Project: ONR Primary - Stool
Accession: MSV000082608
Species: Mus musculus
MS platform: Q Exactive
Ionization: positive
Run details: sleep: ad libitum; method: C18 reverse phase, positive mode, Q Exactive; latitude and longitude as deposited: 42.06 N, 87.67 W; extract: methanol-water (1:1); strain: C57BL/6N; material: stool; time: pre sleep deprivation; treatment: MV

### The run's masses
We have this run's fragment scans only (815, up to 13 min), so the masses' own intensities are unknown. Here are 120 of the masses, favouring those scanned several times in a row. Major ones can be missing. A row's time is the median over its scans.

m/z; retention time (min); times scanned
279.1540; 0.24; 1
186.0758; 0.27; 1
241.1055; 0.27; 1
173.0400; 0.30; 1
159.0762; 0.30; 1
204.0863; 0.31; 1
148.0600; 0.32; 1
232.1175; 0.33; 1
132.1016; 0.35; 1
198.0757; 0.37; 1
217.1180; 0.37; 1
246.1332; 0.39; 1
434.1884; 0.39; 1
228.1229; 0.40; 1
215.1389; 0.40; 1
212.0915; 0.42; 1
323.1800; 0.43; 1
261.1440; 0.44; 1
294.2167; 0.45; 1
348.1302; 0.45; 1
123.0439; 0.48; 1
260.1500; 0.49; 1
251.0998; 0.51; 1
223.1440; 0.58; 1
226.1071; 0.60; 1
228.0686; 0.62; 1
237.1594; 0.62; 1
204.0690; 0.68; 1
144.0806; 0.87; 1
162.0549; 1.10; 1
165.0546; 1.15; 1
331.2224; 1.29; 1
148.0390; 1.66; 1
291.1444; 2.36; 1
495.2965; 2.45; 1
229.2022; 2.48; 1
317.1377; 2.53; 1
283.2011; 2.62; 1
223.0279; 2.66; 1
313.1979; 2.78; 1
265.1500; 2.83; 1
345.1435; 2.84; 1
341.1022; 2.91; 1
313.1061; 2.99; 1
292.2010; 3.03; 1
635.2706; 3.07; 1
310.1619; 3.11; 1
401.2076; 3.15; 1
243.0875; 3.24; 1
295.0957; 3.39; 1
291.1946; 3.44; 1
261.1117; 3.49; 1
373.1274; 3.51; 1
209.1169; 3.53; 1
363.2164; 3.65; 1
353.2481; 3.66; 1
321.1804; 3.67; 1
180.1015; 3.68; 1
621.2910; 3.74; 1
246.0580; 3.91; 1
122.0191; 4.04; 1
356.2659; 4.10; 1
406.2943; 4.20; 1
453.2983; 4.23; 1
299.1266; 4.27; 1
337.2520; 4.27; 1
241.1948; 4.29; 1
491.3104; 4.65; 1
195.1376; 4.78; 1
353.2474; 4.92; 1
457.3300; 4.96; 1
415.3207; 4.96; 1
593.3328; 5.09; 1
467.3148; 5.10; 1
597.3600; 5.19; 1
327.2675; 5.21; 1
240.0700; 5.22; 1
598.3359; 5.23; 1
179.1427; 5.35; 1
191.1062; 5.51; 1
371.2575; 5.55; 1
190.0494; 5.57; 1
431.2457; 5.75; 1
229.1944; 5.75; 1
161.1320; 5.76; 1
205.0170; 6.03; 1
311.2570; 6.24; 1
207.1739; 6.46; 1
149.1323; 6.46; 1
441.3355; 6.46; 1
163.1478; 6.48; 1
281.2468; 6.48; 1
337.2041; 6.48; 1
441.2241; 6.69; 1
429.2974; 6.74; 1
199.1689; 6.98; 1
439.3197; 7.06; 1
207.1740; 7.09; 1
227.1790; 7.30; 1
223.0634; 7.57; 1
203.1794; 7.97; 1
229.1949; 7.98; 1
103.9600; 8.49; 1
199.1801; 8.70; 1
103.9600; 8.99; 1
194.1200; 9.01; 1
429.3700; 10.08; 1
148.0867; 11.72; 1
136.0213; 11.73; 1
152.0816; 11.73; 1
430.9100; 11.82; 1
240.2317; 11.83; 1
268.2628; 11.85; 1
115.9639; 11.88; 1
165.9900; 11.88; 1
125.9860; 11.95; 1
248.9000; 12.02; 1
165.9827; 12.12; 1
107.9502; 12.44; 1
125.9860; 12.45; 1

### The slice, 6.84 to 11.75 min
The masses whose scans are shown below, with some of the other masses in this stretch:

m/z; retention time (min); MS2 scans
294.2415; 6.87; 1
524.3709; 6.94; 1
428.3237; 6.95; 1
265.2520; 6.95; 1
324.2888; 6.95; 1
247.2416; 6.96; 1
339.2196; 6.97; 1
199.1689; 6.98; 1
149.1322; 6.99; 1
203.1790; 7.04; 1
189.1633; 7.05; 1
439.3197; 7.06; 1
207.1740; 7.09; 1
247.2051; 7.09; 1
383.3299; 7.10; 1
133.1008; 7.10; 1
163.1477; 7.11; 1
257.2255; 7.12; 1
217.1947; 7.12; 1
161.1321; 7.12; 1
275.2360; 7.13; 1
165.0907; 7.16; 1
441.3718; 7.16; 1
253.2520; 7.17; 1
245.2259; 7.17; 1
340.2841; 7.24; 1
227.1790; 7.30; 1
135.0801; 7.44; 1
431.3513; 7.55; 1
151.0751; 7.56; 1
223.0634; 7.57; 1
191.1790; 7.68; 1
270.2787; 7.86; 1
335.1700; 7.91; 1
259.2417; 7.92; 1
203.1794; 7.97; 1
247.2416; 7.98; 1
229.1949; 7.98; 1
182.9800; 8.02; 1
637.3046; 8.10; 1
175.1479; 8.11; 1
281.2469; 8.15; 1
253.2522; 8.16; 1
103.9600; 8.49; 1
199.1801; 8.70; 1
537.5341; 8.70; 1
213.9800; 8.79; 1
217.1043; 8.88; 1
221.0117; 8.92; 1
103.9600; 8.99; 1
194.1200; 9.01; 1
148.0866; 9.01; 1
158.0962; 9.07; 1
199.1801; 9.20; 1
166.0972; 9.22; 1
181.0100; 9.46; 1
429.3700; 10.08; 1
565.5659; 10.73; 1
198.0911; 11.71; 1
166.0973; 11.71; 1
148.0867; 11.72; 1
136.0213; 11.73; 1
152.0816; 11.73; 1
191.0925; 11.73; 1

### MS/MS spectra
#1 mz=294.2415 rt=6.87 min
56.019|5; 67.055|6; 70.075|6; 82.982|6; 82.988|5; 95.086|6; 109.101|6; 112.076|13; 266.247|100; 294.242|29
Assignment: Best ion formula, uncertain: C18H32NO2+. Confidence 0.70.
Candidates for C18H33NO3 [M+H-H2O]+, with the chance of each: 17% 1-dodecanoylpiperidine-3-carboxylic acid, CCCCCCCCCCCC(=O)N1CCCC(C(=O)O)C1; 83% something else
Assigned peaks: 294.242 = C18H32NO2+ (precursor); 266.247 = C17H32NO+ (loss of CO); 112.076 = C6H10NO+; 109.101 = C8H13+; 95.086 = C7H11+; 67.055 = C5H7+

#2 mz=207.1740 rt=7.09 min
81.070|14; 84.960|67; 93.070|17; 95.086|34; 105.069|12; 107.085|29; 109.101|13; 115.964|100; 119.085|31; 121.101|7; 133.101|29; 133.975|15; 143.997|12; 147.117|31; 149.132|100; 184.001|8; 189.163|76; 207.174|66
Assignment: The ion is C14H23O+. Confidence 1.00.
Assigned peaks: 207.174 = C14H23O+ (precursor); 189.163 = C14H21+ (loss of H2O); 149.132 = C11H17+ (loss of C3H6O); 147.117 = C11H15+ (loss of C3H8O); 133.101 = C10H13+ (loss of C4H10O); 121.101 = C9H13+ (loss of C5H10O); 119.085 = C9H11+ (loss of C5H12O); 109.101 = C8H13+ (loss of C6H10O); 107.085 = C8H11+; 105.069 = C8H9+; 95.086 = C7H11+; 93.070 = C7H9+; 81.070 = C6H9+

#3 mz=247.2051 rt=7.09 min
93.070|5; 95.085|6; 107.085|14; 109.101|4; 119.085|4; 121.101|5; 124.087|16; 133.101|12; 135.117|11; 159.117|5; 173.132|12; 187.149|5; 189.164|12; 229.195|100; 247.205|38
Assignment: The ion is C17H27O+. Confidence 1.00.
Candidates for C17H26O [M+H]+, with the chance of each: 13% CC(=O)CC1(C)C2CC3(CC=C2C)C(C)CCC13; 3% CCC=CCC=CCC=CCC=CCCC(C)=O (in silico); 84% something else
Assigned peaks: 247.205 = C17H27O+ (precursor); 229.195 = C17H25+ (loss of H2O); 189.164 = C14H21+ (loss of C3H6O); 187.149 = C14H19+ (loss of C3H8O); 173.132 = C13H17+ (loss of C4H10O); 159.117 = C12H15+ (loss of C5H12O); 135.117 = C10H15+; 133.101 = C10H13+; 121.101 = C9H13+; 119.085 = C9H11+; 109.101 = C8H13+; 107.085 = C8H11+; 95.085 = C7H11+; 93.070 = C7H9+

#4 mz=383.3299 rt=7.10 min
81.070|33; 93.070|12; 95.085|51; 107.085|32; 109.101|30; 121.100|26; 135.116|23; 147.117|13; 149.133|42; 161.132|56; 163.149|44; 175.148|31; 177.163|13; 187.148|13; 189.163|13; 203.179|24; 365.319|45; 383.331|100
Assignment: The ion is C27H43O+. Confidence 1.00. Class: Steroids and steroid derivatives.
Assigned peaks: 383.331 = C27H43O+ (precursor); 365.319 = C27H41+ (loss of H2O); 203.179 = C15H23+; 189.163 = C14H21+; 187.148 = C14H19+; 177.163 = C13H21+; 175.148 = C13H19+; 163.149 = C12H19+; 161.132 = C12H17+; 149.133 = C11H17+; 147.117 = C11H15+; 135.116 = C10H15+; 121.100 = C9H13+; 109.101 = C8H13+; 107.085 = C8H11+; 95.085 = C7H11+; 93.070 = C7H9+; 81.070 = C6H9+

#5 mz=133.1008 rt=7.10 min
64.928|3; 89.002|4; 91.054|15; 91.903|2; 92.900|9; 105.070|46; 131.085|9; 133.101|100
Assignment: The ion is C10H13+. Confidence 1.00.
Assigned peaks: 133.101 = C10H13+ (precursor); 105.070 = C8H9+ (loss of C2H4); 91.054 = C7H7+ (loss of C3H6)

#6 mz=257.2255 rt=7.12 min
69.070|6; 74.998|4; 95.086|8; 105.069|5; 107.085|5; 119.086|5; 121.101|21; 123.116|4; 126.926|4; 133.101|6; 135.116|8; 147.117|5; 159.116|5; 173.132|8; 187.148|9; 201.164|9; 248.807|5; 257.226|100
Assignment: The ion is C19H29+. Confidence 0.99.
Assigned peaks: 257.226 = C19H29+ (precursor); 201.164 = C15H21+ (loss of C4H8); 187.148 = C14H19+ (loss of C5H10); 173.132 = C13H17+ (loss of C6H12); 159.116 = C12H15+ (loss of C7H14); 147.117 = C11H15+; 135.116 = C10H15+; 133.101 = C10H13+; 123.116 = C9H15+; 121.101 = C9H13+; 119.086 = C9H11+; 107.085 = C8H11+; 105.069 = C8H9+; 95.086 = C7H11+; 69.070 = C5H9+

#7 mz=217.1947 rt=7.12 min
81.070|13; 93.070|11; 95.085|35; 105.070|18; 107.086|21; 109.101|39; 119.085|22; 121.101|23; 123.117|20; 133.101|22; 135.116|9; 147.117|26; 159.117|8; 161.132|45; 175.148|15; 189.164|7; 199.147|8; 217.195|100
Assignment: The ion is C16H25+. Confidence 1.00.
Assigned peaks: 217.195 = C16H25+ (precursor); 189.164 = C14H21+ (loss of C2H4); 175.148 = C13H19+ (loss of C3H6); 161.132 = C12H17+ (loss of C4H8); 159.117 = C12H15+ (loss of C4H10); 147.117 = C11H15+ (loss of C5H10); 135.116 = C10H15+ (loss of C6H10); 133.101 = C10H13+ (loss of C6H12); 123.117 = C9H15+ (loss of C7H10); 121.101 = C9H13+ (loss of C7H12); 119.085 = C9H11+ (loss of C7H14); 109.101 = C8H13+; 107.086 = C8H11+; 105.070 = C8H9+; 95.085 = C7H11+; 93.070 = C7H9+; 81.070 = C6H9+

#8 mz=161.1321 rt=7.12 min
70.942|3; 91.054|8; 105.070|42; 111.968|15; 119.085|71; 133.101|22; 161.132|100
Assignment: The ion is C12H17+. Confidence 1.00.
Assigned peaks: 161.132 = C12H17+ (precursor); 133.101 = C10H13+ (loss of C2H4); 119.085 = C9H11+ (loss of C3H6); 105.070 = C8H9+ (loss of C4H8); 91.054 = C7H7+ (loss of C5H10)

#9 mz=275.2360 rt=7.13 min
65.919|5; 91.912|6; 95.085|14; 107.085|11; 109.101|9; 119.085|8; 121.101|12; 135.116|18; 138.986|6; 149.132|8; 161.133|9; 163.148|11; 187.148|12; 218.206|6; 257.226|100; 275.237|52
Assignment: The ion is C19H31O+. Confidence 1.00.
Candidates for C19H30O [M+H]+, with the chance of each: 23% Androstenol, CC12C=CCC1C1CCC3CC(O)CCC3(C)C1CC2; 4% C=C1CCCC2(C)C1CCC13CCC(CC12)C(C)(O)C3; 73% something else
Assigned peaks: 275.237 = C19H31O+ (precursor); 257.226 = C19H29+ (loss of H2O); 187.148 = C14H19+ (loss of C5H12O); 163.148 = C12H19+; 161.133 = C12H17+; 149.132 = C11H17+; 135.116 = C10H15+; 121.101 = C9H13+; 119.085 = C9H11+; 109.101 = C8H13+; 107.085 = C8H11+; 95.085 = C7H11+

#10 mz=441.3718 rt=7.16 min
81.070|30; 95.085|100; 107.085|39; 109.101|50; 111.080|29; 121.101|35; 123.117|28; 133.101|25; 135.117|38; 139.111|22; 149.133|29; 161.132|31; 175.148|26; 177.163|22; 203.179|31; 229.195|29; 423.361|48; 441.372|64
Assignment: The ion is C30H49O2+. Confidence 1.00. Class: Prenol lipids.
Assigned peaks: 441.372 = C30H49O2+ (precursor); 423.361 = C30H47O+ (loss of H2O); 229.195 = C17H25+; 203.179 = C15H23+; 177.163 = C13H21+; 175.148 = C13H19+; 161.132 = C12H17+; 149.133 = C11H17+; 139.111 = C9H15O+; 135.117 = C10H15+; 133.101 = C10H13+; 123.117 = C9H15+; 121.101 = C9H13+; 111.080 = C7H11O+; 109.101 = C8H13+; 107.085 = C8H11+; 95.085 = C7H11+; 81.070 = C6H9+

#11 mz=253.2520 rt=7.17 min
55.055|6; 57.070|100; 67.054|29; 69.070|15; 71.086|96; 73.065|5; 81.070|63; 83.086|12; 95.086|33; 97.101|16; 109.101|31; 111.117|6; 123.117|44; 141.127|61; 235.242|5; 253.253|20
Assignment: The ion is C17H33O+. Confidence 1.00. Class: Fatty Acyls.
Assigned peaks: 253.253 = C17H33O+ (precursor); 235.242 = C17H31+ (loss of H2O); 141.127 = C9H17O+; 123.117 = C9H15+; 111.117 = C8H15+; 109.101 = C8H13+; 97.101 = C7H13+; 95.086 = C7H11+; 83.086 = C6H11+; 81.070 = C6H9+; 73.065 = C4H9O+; 71.086 = C5H11+; 69.070 = C5H9+; 67.054 = C5H7+; 57.070 = C4H9+; 55.055 = C4H7+

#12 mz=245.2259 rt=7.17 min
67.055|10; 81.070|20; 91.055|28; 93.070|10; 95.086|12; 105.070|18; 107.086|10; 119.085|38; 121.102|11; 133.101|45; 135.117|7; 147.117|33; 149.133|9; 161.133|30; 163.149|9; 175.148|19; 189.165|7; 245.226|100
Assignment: The ion is C18H29+. Confidence 1.00.
Assigned peaks: 245.226 = C18H29+ (precursor); 175.148 = C13H19+ (loss of C5H10); 163.149 = C12H19+ (loss of C6H10); 161.133 = C12H17+ (loss of C6H12); 149.133 = C11H17+ (loss of C7H12); 147.117 = C11H15+ (loss of C7H14); 135.117 = C10H15+; 133.101 = C10H13+; 121.102 = C9H13+; 119.085 = C9H11+; 107.086 = C8H11+; 105.070 = C8H9+; 95.086 = C7H11+; 93.070 = C7H9+; 91.055 = C7H7+; 81.070 = C6H9+; 67.055 = C5H7+

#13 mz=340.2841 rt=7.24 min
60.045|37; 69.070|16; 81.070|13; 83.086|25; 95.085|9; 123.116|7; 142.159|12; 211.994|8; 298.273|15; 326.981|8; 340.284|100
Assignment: The ion is C20H38NO3+. Confidence 1.00.
Assigned peaks: 340.284 = C20H38NO3+ (precursor); 298.273 = C18H36NO2+ (loss of C2H2O); 142.159 = C9H20N+; 123.116 = C9H15+; 95.085 = C7H11+; 83.086 = C6H11+; 81.070 = C6H9+; 69.070 = C5H9+; 60.045 = C2H6NO+

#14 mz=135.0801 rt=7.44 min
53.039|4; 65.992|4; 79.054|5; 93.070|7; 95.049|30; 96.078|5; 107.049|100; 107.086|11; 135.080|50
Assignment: The ion is C9H11O+. Confidence 1.00. Class: Phenol ethers.
Assigned peaks: 135.080 = C9H11O+ (precursor); 107.086 = C8H11+ (loss of CO); 107.049 = C7H7O+ (loss of C2H4); 95.049 = C6H7O+ (loss of C3H4); 93.070 = C7H9+ (loss of C2H2O); 79.054 = C6H7+ (loss of C3H4O); 53.039 = C4H5+ (loss of C5H6O)

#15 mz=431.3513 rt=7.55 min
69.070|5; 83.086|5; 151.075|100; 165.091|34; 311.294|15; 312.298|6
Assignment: The ion is C28H47O3+. Confidence 0.92.
Assigned peaks: 311.294 = C20H39O2+; 165.091 = C10H13O2+; 151.075 = C9H11O2+; 83.086 = C6H11+; 69.070 = C5H9+

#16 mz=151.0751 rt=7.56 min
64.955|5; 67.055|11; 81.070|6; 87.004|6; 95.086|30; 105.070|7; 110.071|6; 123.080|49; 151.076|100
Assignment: The ion is C9H11O2+. Confidence 1.00.
Assigned peaks: 151.076 = C9H11O2+ (precursor); 123.080 = C8H11O+ (loss of CO); 105.070 = C8H9+ (loss of CH2O2); 95.086 = C7H11+ (loss of C2O2); 81.070 = C6H9+ (loss of C3H2O2); 67.055 = C5H7+ (loss of C4H4O2)

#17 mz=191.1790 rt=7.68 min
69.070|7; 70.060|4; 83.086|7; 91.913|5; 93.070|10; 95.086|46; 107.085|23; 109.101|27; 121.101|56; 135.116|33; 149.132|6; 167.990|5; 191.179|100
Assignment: The ion is C14H23+. Confidence 1.00.
Assigned peaks: 191.179 = C14H23+ (precursor); 149.132 = C11H17+ (loss of C3H6); 135.116 = C10H15+ (loss of C4H8); 121.101 = C9H13+ (loss of C5H10); 109.101 = C8H13+ (loss of C6H10); 107.085 = C8H11+ (loss of C6H12); 95.086 = C7H11+ (loss of C7H12); 93.070 = C7H9+ (loss of C7H14); 83.086 = C6H11+; 69.070 = C5H9+

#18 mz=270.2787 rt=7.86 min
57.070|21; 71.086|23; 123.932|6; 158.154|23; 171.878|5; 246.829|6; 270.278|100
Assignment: C17H36NO+; most likely C17H35NO as [M+H]+. No structure assigned. Confidence 0.96.
Candidates for C17H35NO [M+H]+, with the chance of each: 28% N,N-bis(2-ethylhexyl)formamide, CCCCC(CC)CN(C=O)CC(CC)CCCC; 6% N,N-dioctylformamide, CCCCCCCCN(C=O)CCCCCCCC; 4% N-octylnonanamide, CCCCCCCCNC(=O)CCCCCCCC; 62% something else
Assigned peaks: 270.278 = C17H36NO+ (precursor); 158.154 = C9H20NO+; 71.086 = C5H11+; 57.070 = C4H9+

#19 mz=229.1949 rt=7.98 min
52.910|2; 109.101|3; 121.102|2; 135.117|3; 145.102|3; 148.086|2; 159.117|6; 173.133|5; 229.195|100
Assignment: The ion is C17H25+. Confidence 0.94.
Candidates, with the chance of each: 11% Acetylcedrene, CC(=O)C1=C(C)C2CC3(C1)C(C)CCC3C2(C)C as [M+H-H2O]+; 5% 1,8,8-trimethyl-2,3,4,5,6,7-hexahydro-1H-phenanthrene, CC1CCCc2c1ccc1c2CCCC1(C)C as [M+H]+; 84% something else
Assigned peaks: 229.195 = C17H25+ (precursor); 173.133 = C13H17+ (loss of C4H8); 159.117 = C12H15+ (loss of C5H10); 145.102 = C11H13+ (loss of C6H12); 135.117 = C10H15+ (loss of C7H10); 121.102 = C9H13+; 109.101 = C8H13+

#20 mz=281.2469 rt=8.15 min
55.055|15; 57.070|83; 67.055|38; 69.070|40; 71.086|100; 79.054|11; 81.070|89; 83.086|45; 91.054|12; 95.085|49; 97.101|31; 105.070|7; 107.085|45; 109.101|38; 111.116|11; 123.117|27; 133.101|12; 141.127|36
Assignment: The ion is C18H33O2+. Confidence 1.00.
Assigned peaks: 141.127 = C9H17O+; 133.101 = C10H13+; 123.117 = C9H15+; 111.116 = C8H15+; 109.101 = C8H13+; 107.085 = C8H11+; 105.070 = C8H9+; 97.101 = C7H13+; 95.085 = C7H11+; 91.054 = C7H7+; 83.086 = C6H11+; 81.070 = C6H9+; 79.054 = C6H7+; 71.086 = C5H11+; 69.070 = C5H9+; 67.055 = C5H7+; 57.070 = C4H9+; 55.055 = C4H7+

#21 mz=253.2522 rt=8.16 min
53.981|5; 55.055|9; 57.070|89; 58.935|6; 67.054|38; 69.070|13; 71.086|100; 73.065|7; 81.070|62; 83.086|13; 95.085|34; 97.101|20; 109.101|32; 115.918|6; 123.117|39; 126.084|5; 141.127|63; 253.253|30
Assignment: The ion is C17H33O+. Confidence 1.00. Class: Fatty Acyls.
Assigned peaks: 253.253 = C17H33O+ (precursor); 141.127 = C9H17O+; 123.117 = C9H15+; 109.101 = C8H13+; 97.101 = C7H13+; 95.085 = C7H11+; 83.086 = C6H11+; 81.070 = C6H9+; 73.065 = C4H9O+; 71.086 = C5H11+; 69.070 = C5H9+; 67.054 = C5H7+; 57.070 = C4H9+; 55.055 = C4H7+

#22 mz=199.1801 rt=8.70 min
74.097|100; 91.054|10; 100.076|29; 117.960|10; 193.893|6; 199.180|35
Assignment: C11H23N2O+; most likely C11H22N2O as [M+H]+. No structure assigned. Confidence 0.98. Class: Organic carbonic acids and derivatives.
Candidates for C11H22N2O [M+H]+, with the chance of each: 27% 3-cyclohexyl-1,1-diethylurea, CCN(CC)C(=O)NC1CCCCC1; 73% something else
Assigned peaks: 199.180 = C11H23N2O+ (precursor); 100.076 = C5H10NO+ (loss of C6H13N); 91.054 = C7H7+; 74.097 = C4H12N+

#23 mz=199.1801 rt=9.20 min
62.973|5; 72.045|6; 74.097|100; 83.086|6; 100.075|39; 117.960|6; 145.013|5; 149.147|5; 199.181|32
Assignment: C11H23N2O+; most likely C11H22N2O as [M+H]+. No structure assigned. Confidence 0.95. Class: Organic carbonic acids and derivatives.
Candidates for C11H22N2O [M+H]+, with the chance of each: 20% 3-cyclohexyl-1,1-diethylurea, CCN(CC)C(=O)NC1CCCCC1; 80% something else
Assigned peaks: 199.181 = C11H23N2O+ (precursor); 100.075 = C5H10NO+ (loss of C6H13N); 83.086 = C6H11+; 74.097 = C4H12N+; 72.045 = C3H6NO+

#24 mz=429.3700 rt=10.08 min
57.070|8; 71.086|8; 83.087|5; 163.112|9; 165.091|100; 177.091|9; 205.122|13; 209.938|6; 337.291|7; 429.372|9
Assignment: The ion is C29H49O2+. Confidence 0.98. Class: Prenol lipids.
Candidates for C29H48O2 [M+H]+, with the chance of each: 26% Cc1c(C)c2c(c(C)c1O)CCC(C)(C=CCC(C)CCCC(C)CCCC(C)C)O2; 74% something else
Assigned peaks: 429.372 = C29H49O2+ (precursor); 205.122 = C13H17O2+; 177.091 = C11H13O2+; 165.091 = C10H13O2+; 163.112 = C11H15O+; 71.086 = C5H11+; 57.070 = C4H9+

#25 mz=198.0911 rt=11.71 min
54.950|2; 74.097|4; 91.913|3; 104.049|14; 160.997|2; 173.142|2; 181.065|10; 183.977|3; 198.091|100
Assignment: C13H12NO+; most likely C13H11NO as [M+H]+. No structure assigned. Confidence 0.94.
Candidates for C13H11NO [M+H]+, with the chance of each: 39% 2-(phenyliminomethyl)phenol, Oc1ccccc1C=Nc1ccccc1; 61% something else
Assigned peaks: 198.091 = C13H12NO+ (precursor); 181.065 = C13H9O+ (loss of NH3); 104.049 = C7H6N+ (loss of C6H6O)

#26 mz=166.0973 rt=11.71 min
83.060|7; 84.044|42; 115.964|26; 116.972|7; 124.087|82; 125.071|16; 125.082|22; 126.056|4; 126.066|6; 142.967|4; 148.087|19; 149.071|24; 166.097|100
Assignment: The ion is C8H12N3O+. Confidence 1.00.
Assigned peaks: 166.097 = C8H12N3O+ (precursor); 149.071 = C8H9N2O+ (loss of NH3); 148.087 = C8H10N3+ (loss of H2O); 126.066 = C5H8N3O+ (loss of C3H4); 125.071 = C6H9N2O+ (loss of C2H3N); 124.087 = C6H10N3+ (loss of C2H2O); 84.044 = C4H6NO+ (loss of C4H6N2); 83.060 = C4H7N2+ (loss of C4H5NO)

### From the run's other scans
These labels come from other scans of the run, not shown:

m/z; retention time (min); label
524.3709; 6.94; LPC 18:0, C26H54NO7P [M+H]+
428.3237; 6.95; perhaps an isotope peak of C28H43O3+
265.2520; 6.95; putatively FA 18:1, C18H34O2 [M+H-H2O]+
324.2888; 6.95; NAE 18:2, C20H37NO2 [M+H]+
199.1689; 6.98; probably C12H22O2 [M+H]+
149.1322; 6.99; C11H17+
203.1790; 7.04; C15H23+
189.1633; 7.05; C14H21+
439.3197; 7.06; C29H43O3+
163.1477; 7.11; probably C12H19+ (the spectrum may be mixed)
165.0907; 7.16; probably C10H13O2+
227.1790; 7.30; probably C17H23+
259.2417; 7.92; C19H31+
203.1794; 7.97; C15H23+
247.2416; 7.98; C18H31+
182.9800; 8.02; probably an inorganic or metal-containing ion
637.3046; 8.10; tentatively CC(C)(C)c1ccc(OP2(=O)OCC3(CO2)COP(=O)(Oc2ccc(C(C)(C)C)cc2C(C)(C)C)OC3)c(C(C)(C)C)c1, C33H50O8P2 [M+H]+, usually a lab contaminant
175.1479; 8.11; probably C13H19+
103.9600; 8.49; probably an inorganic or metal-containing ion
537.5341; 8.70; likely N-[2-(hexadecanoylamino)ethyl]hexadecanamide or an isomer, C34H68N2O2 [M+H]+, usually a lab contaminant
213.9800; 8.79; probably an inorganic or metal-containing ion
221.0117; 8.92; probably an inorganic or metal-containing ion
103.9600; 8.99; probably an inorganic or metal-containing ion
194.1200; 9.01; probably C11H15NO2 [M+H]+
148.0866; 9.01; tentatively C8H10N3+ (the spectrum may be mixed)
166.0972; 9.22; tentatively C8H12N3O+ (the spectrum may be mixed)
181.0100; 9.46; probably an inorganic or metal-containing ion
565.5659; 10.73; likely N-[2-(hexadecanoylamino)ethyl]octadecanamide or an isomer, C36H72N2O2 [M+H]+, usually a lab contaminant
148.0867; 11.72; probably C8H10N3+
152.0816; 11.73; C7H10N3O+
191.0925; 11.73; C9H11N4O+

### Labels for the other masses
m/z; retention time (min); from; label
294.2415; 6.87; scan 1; tentatively C18H32NO2+
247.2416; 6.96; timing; probably [M+H-2H2O]+ of the molecule that gives 265.2520 (putatively FA 18:1)
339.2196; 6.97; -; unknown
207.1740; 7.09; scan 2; C14H23O+
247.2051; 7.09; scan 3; C17H27O+
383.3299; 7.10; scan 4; C27H43O+
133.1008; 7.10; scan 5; C10H13+
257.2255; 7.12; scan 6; C19H29+
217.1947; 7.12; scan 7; C16H25+
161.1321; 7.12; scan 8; C12H17+
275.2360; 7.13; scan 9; C19H31O+
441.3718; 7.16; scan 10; C30H49O2+
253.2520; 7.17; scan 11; C17H33O+
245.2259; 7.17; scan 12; C18H29+
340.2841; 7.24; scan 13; C20H38NO3+
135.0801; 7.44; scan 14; C9H11O+
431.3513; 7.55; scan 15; C28H47O3+
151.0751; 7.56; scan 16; C9H11O2+
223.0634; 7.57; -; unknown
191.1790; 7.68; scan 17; C14H23+
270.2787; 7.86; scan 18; probably C17H35NO [M+H]+
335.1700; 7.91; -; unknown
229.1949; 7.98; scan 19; C17H25+
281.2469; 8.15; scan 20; C18H33O2+
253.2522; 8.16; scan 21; C17H33O+
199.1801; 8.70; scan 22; probably C11H22N2O [M+H]+
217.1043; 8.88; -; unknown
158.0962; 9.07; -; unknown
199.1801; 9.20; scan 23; probably C11H22N2O [M+H]+
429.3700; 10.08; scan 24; C29H49O2+
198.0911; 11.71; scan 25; probably C13H11NO [M+H]+
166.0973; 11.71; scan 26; C8H12N3O+
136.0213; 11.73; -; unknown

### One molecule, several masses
- At 6.95 min, 2 masses probably come from one molecule, putatively FA 18:1 (C18H34O2): 265.2520 [M+H-H2O]+ and 247.2416 [M+H-2H2O]+.